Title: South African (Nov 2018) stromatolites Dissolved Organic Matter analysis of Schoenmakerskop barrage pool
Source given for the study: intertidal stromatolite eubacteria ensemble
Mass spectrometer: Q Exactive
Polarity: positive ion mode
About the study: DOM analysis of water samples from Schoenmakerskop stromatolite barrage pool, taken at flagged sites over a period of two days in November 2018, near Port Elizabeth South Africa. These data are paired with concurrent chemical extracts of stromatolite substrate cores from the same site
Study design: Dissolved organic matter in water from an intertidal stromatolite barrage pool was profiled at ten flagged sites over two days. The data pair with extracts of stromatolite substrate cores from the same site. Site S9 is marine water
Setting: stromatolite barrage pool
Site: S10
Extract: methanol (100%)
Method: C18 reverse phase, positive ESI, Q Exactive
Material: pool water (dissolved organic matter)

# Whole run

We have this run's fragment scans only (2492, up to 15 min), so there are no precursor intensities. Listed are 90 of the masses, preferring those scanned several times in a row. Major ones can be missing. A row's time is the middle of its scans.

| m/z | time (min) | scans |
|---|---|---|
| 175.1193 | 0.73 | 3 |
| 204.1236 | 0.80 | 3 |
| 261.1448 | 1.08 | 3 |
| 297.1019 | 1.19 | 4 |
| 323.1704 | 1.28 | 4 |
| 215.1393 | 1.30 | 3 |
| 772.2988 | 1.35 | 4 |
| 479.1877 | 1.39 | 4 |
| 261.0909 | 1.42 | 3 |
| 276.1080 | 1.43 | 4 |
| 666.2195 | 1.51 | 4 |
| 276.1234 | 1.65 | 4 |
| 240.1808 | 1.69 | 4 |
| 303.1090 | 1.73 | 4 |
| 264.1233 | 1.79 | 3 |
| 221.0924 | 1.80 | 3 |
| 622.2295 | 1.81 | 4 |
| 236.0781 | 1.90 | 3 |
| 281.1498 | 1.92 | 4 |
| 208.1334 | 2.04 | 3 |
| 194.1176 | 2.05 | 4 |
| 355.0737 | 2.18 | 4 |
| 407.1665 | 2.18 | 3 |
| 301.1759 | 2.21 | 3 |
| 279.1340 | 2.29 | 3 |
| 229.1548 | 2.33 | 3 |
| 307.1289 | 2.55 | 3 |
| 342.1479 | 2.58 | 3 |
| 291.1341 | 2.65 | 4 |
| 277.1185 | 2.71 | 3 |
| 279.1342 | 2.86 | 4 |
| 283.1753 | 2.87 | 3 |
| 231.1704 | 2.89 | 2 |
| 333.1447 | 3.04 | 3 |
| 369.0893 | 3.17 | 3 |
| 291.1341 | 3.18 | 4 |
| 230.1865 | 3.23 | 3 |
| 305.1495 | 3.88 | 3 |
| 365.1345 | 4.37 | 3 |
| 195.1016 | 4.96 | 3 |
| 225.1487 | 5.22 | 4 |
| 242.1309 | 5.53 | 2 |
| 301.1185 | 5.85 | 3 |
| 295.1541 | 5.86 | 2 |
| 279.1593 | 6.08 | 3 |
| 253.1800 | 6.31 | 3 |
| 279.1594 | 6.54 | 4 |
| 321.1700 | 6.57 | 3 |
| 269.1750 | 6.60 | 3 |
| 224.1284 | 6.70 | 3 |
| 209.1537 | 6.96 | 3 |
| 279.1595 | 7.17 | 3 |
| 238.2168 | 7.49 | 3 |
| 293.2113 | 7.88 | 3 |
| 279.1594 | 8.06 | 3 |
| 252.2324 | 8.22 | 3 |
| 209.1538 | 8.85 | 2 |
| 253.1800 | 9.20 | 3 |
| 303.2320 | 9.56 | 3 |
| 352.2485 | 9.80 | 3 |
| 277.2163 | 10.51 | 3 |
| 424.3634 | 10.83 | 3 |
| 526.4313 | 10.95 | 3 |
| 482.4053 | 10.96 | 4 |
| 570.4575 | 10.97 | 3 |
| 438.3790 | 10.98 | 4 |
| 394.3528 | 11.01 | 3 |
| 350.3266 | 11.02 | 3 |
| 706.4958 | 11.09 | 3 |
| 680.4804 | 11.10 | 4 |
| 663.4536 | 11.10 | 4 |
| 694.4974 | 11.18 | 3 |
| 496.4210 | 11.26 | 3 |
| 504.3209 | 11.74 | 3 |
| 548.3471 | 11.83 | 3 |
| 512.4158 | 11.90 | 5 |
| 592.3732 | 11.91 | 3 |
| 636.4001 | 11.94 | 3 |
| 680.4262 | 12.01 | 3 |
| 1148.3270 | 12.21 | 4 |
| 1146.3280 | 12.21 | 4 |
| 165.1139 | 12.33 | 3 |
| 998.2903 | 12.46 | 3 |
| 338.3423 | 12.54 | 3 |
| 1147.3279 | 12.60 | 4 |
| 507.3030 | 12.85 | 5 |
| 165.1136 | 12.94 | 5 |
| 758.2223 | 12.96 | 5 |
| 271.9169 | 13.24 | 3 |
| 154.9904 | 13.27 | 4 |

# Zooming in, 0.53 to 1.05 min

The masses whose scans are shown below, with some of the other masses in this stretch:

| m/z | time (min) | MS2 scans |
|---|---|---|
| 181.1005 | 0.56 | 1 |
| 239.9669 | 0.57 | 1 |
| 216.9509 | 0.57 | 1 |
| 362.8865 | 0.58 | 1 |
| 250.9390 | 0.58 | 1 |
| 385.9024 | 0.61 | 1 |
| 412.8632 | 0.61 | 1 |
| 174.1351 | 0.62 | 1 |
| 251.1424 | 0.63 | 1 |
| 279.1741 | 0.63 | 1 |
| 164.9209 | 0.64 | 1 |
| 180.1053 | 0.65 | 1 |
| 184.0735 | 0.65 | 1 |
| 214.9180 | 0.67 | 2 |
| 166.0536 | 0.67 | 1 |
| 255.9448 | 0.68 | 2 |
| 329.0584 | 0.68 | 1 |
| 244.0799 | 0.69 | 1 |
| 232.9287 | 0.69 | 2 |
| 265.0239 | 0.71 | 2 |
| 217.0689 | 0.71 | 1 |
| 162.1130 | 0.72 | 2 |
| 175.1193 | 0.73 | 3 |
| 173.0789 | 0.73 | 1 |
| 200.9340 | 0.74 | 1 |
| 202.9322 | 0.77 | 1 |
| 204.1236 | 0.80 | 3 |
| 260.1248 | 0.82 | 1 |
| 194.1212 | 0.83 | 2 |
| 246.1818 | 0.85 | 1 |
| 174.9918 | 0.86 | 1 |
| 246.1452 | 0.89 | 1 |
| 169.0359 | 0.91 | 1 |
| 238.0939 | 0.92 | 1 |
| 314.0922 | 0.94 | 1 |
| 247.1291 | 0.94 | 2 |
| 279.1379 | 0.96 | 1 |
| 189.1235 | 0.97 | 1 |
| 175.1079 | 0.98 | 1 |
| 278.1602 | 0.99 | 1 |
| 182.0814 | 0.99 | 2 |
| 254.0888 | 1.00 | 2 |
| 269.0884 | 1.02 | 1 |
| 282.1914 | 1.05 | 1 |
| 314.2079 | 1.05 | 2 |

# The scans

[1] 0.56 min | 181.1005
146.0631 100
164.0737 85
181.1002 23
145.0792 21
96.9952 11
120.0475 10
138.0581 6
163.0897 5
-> Likely formula C6H16N2O2S ([M+H]+, ion C6H17N2O2S+). Estimated probability 0.77.
Assigned peaks: m/z 120.0475 C4H10NOS+ (loss of C2H7NO); m/z 138.0581 C4H12NO2S+ (loss of C2H5N); m/z 145.0792 C6H13N2S+ (loss of 2 H2O); m/z 146.0631 C6H12NOS+ (loss of H2O + NH3); m/z 163.0897 C6H15N2OS+ (loss of H2O); m/z 164.0737 C6H14NO2S+ (loss of NH3); m/z 181.1002 C6H17N2O2S+ (precursor)

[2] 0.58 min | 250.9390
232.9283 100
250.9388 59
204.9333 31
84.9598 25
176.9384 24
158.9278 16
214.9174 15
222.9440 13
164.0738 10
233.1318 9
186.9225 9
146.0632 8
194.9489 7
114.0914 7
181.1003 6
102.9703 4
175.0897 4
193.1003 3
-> Reads as inorganic or metal-containing ion. Estimated probability 0.80.

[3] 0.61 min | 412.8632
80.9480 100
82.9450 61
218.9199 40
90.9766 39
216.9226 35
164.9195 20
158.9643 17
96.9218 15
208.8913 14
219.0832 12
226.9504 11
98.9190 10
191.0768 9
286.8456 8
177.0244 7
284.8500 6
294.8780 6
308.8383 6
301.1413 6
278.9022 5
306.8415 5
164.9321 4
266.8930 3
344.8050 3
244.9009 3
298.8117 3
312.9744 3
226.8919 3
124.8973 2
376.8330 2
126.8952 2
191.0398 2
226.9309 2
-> Reads as inorganic or metal-containing ion. Estimated probability 0.80.

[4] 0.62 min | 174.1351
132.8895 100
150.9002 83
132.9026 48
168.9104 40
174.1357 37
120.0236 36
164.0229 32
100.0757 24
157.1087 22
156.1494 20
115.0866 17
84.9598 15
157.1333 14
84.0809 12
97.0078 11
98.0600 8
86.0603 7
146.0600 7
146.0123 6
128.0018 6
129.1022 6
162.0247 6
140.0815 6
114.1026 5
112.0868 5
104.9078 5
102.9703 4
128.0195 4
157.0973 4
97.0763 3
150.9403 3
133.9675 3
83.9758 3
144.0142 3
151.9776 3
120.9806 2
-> The ion is C6H16N5O+. This scan alone may not settle the call. Much of the strong signal is not assigned to this ion.

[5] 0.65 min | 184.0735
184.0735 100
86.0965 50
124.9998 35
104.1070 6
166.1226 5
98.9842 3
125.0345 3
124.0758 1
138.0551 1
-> [M]+ of C5H15NO4P: Phosphocholine, C[N+](C)(C)CCOP(=O)([O-])O. Estimated probability 0.93.
Candidates for C5H14NO4P [M]+, with the chance of each: Phosphocholine, C[N+](C)(C)CCOP(=O)([O-])O (93%); other (7%)
Assigned peaks: m/z 86.0965 C5H12N+ (loss of H3PO4); m/z 98.9842 H4O4P+ (loss of C5H11N); m/z 104.1070 C5H14NO+ choline; m/z 124.9998 C2H6O4P+ (loss of C3H9N); m/z 184.0735 C5H15NO4P+ (precursor)

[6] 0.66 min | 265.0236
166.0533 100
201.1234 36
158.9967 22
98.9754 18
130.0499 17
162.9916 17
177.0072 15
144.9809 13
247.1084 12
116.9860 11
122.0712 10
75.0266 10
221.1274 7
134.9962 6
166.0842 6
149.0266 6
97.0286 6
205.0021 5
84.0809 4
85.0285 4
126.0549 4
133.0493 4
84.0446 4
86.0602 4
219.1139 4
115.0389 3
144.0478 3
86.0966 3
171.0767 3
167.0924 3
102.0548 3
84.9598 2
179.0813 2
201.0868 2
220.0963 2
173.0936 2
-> Reads as calcium adduct ion (CaC7H13O8+). This scan alone may not settle the call. Estimated probability 0.90.

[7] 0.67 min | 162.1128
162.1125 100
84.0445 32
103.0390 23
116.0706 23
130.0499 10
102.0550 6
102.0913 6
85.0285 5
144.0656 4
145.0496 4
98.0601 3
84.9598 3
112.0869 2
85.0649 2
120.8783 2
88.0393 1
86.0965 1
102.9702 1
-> The ion is C7H16NO3+. Estimated probability 0.98.
Assigned peaks: m/z 84.0445 C4H6NO+; m/z 85.0285 C4H5O2+; m/z 85.0649 C5H9O+ (loss of C2H7NO2); m/z 88.0393 C3H6NO2+ (loss of C4H10O); m/z 98.0601 C5H8NO+; m/z 102.0550 C4H8NO2+ (loss of C3H8O); m/z 102.0913 C5H12NO+ (loss of C2H4O2); m/z 103.0390 C4H7O3+ (loss of C3H9N); m/z 116.0706 C5H10NO2+ (loss of C2H6O); m/z 162.1125 C7H16NO3+ (precursor)

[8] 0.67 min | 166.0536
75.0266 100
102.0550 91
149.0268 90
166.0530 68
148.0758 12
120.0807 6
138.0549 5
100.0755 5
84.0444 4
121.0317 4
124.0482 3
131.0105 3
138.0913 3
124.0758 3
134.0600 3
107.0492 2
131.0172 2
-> The ion is C5H12NO3S+. Estimated probability 1.00. Likely class: Carboxylic acids and derivatives.
Assigned peaks: m/z 75.0266 C3H7S+ (loss of C2H5NO3); m/z 84.0444 C4H6NO+; m/z 100.0755 C5H10NO+ (loss of H2O2S); m/z 102.0550 C4H8NO2+ (loss of CH4OS); m/z 149.0268 C5H9O3S+ (loss of NH3); m/z 166.0530 C5H12NO3S+ (precursor)

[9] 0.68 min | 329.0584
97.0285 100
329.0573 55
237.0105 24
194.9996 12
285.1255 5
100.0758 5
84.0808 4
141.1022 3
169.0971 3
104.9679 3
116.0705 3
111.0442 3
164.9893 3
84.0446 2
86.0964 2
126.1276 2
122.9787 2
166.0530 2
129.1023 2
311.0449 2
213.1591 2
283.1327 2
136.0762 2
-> By mass alone: 97.0285 C5H5O2+. Tentative formulas, best first: C8H17N4O6S2+ 0.12.

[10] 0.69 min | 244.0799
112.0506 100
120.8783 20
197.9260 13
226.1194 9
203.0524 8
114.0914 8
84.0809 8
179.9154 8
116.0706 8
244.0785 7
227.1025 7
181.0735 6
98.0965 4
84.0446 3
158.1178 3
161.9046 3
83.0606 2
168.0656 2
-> By mass alone: 116.0706 C5H10NO2+, 114.0914 C6H12NO+, 112.0506 C4H6N3O+, 84.0809 C5H10N+.

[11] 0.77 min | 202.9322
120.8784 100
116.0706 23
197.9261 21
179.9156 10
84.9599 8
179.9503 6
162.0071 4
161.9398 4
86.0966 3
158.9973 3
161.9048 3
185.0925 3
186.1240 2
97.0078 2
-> Reads as inorganic or metal-containing ion. Estimated probability 0.80.

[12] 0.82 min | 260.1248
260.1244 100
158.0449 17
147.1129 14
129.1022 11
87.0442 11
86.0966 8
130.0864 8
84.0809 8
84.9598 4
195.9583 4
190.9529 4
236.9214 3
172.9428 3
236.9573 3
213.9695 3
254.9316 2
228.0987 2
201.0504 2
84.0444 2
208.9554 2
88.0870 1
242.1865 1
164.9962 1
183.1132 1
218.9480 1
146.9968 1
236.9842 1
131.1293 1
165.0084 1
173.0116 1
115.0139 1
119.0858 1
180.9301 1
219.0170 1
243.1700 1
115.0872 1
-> Losses from the precursor: CH4O to 228.0987, C3H9N to 201.0504. By mass alone: 158.0449 C6H8NO4+, 147.1129 C6H15N2O2+, 130.0864 C6H12NO2+, 129.1022 C6H13N2O+, 119.0858 C9H11+, 115.0872 C5H11N2O+, 88.0870 C3H10N3+, 87.0442 C4H7O2+, 86.0966 C5H12N+, 84.0809 C5H10N+, 84.0444 C4H6NO+.

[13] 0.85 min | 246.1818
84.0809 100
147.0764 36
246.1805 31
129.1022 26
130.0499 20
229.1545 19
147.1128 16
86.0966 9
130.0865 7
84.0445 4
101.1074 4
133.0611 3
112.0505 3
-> Likely formula C11H23N3O3 ([M+H]+, ion C11H24N3O3+). Estimated probability 0.95. Likely class: Carboxylic acids and derivatives.
Assigned peaks: m/z 84.0445 C4H6NO+ (loss of C7H18N2O2); m/z 84.0809 C5H10N+ (loss of C6H14N2O3); m/z 86.0966 C5H12N+ (loss of C6H12N2O3); m/z 129.1022 C6H13N2O+ (loss of C5H11NO2); m/z 130.0499 C5H8NO3+ (loss of C6H16N2); m/z 130.0865 C6H12NO2+ (loss of C5H12N2O); m/z 147.0764 C5H11N2O3+ (loss of C6H13N); m/z 147.1128 C6H15N2O2+ (loss of C5H9NO); m/z 229.1545 C11H21N2O3+ (loss of NH3); m/z 246.1805 C11H24N3O3+ (precursor)

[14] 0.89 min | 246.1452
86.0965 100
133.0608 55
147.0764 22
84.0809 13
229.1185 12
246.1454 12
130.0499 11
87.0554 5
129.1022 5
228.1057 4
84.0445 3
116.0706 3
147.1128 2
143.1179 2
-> Likely formula C10H19N3O4 ([M+H]+, ion C10H20N3O4+). Estimated probability 0.99. Likely class: Carboxylic acids and derivatives.
Candidates for C10H19N3O4 [M+H]+, with the chance of each: leucylasparagine, CC(C)CC(N)C(=O)NC(CC(N)=O)C(=O)O (9%); Ile-Asn, CCC(C)C(N)C(=O)NC(CC(N)=O)C(=O)O (4%); other (87%)
Assigned peaks: m/z 84.0809 C5H10N+ (loss of C5H10N2O4); m/z 86.0965 C5H12N+ (loss of C5H8N2O4); m/z 87.0554 C3H7N2O+ (loss of C7H13NO3); m/z 129.1022 C6H13N2O+ (loss of C4H7NO3); m/z 130.0499 C5H8NO3+ (loss of C5H12N2O); m/z 133.0608 C4H9N2O3+ (loss of C6H11NO); m/z 147.0764 C5H11N2O3+ (loss of C5H9NO); m/z 229.1185 C10H17N2O4+ (loss of NH3); m/z 246.1454 C10H20N3O4+ (precursor)

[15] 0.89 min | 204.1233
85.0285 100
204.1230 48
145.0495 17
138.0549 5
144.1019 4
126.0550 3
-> The ion is C9H18NO4+. Estimated probability 1.00.
Assigned peaks: m/z 85.0285 C4H5O2+ (loss of C5H13NO2); m/z 138.0549 C7H8NO2+; m/z 145.0495 C6H9O4+ (loss of C3H9N); m/z 204.1230 C9H18NO4+ (precursor)

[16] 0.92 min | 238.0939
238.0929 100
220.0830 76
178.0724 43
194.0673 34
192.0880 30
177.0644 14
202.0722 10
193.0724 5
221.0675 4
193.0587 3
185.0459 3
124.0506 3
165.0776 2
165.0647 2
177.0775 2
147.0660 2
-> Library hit: Biopterin; C9H11N5O3; [M+H]+; c1(C(O)C(C)O)cnc2[nH]c(N)nc(=O)c2n1. A positional isomer or stereoisomer could give the same spectrum. Belongs to Pteridines and derivatives.
Assigned peaks: m/z 124.0506 C5H6N3O+ (loss of C4H6N2O2); m/z 147.0660 C7H7N4+ (loss of C2H5NO3); m/z 165.0776 C7H9N4O+ (loss of C2H3NO2); m/z 177.0644 C7H7N5O+•; m/z 178.0724 C7H8N5O+ (loss of C2H4O2); m/z 185.0459 C9H5N4O+ (loss of 2 H2O + NH3); m/z 192.0880 C8H10N5O+ (loss of CH2O2); m/z 193.0724 C8H9N4O2+ (loss of CH3NO); m/z 194.0673 C7H8N5O2+ (loss of C2H4O); m/z 202.0722 C9H8N5O+ (loss of 2 H2O); m/z 220.0830 C9H10N5O2+ (loss of H2O); m/z 221.0675 C9H9N4O3+ (loss of NH3); m/z 238.0929 C9H12N5O3+ (precursor)

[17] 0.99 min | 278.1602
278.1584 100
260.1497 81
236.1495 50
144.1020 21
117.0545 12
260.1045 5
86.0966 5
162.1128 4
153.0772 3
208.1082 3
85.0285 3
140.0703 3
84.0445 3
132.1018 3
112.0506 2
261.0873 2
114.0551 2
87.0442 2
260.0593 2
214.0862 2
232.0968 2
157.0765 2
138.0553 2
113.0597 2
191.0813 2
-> A weak lead: LDGTS 2:0, C12H23NO6, [M+H]+. Estimated probability 0.55.
Assigned peaks: m/z 86.0966 C5H12N+ (loss of C7H12O6); m/z 117.0545 C5H9O3+ (loss of C7H15NO3); m/z 144.1020 C7H14NO2+ (loss of C5H10O4); m/z 162.1128 C7H16NO3+ (loss of C5H8O3); m/z 236.1495 C10H22NO5+ (loss of C2H2O); m/z 260.1497 C12H22NO5+ (loss of H2O); m/z 278.1584 C12H24NO6+ (precursor)

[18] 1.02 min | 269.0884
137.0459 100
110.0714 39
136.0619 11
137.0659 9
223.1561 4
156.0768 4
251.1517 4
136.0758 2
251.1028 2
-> Likely Inosine, O=c1nc[nH]c2c1ncn2C1OC(CO)C(O)C1O (C10H12N4O5, [M+H]+). Estimated probability 0.85. Likely class: Purine nucleosides.
Candidates for C10H12N4O5 [M+H]+, with the chance of each: Inosine, O=c1nc[nH]c2c1ncn2C1OC(CO)C(O)C1O (85%); Allopurinol riboside, OCC1OC(n2ncc3c(O)ncnc32)C(O)C1O (7%); other (8%)
Assigned peaks: m/z 110.0714 C5H8N3+ (loss of C5H5NO5); m/z 137.0459 C5H5N4O+ (loss of C5H8O4); m/z 156.0768 C6H10N3O2+ (loss of C4H3NO3)

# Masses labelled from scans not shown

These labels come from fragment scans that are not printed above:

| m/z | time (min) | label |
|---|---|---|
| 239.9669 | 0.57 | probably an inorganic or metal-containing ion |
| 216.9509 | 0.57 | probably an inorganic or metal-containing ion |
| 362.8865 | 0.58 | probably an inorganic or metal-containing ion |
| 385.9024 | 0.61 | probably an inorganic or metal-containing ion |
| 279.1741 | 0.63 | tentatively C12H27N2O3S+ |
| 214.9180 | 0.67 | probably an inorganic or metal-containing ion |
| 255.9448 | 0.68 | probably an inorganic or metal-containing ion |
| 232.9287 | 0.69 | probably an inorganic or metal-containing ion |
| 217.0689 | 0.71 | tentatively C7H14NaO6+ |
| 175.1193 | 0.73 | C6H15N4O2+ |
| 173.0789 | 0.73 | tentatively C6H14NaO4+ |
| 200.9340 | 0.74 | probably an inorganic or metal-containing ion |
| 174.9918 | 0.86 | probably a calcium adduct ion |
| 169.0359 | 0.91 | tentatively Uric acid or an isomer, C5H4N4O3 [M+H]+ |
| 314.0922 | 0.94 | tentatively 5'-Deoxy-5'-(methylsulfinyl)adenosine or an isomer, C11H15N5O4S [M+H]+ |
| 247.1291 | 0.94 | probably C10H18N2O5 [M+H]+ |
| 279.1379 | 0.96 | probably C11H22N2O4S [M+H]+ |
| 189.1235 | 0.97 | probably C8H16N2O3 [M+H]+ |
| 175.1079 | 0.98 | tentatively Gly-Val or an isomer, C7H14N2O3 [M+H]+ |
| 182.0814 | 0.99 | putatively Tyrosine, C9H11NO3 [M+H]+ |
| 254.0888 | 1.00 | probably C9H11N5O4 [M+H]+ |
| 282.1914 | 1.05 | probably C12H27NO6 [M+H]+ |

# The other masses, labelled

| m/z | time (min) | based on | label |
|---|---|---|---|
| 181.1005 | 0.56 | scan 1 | probably C6H16N2O2S [M+H]+ |
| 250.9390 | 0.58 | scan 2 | probably an inorganic or metal-containing ion |
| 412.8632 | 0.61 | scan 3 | probably an inorganic or metal-containing ion |
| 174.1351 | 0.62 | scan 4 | probably C6H16N5O+ (the spectrum may be mixed) |
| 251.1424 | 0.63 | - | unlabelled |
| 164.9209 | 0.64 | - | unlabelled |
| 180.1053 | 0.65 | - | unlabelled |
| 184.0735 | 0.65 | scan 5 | Phosphocholine, C5H15NO4P [M]+ |
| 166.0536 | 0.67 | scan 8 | C5H12NO3S+ |
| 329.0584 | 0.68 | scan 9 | unlabelled |
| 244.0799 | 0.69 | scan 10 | unlabelled |
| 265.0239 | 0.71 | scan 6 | probably a calcium adduct ion |
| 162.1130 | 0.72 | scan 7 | C7H16NO3+ |
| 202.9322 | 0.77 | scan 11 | probably an inorganic or metal-containing ion |
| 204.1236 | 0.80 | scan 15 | C9H18NO4+ |
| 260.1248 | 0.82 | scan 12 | unlabelled |
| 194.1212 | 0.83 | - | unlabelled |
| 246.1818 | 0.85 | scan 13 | probably C11H23N3O3 [M+H]+ |
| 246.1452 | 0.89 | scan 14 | probably C10H19N3O4 [M+H]+ |
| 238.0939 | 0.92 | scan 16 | putatively Biopterin, C9H11N5O3 [M+H]+ |
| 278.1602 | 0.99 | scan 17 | tentatively LDGTS 2:0, C12H23NO6 [M+H]+ |
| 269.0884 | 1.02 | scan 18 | likely Inosine, C10H12N4O5 [M+H]+ |
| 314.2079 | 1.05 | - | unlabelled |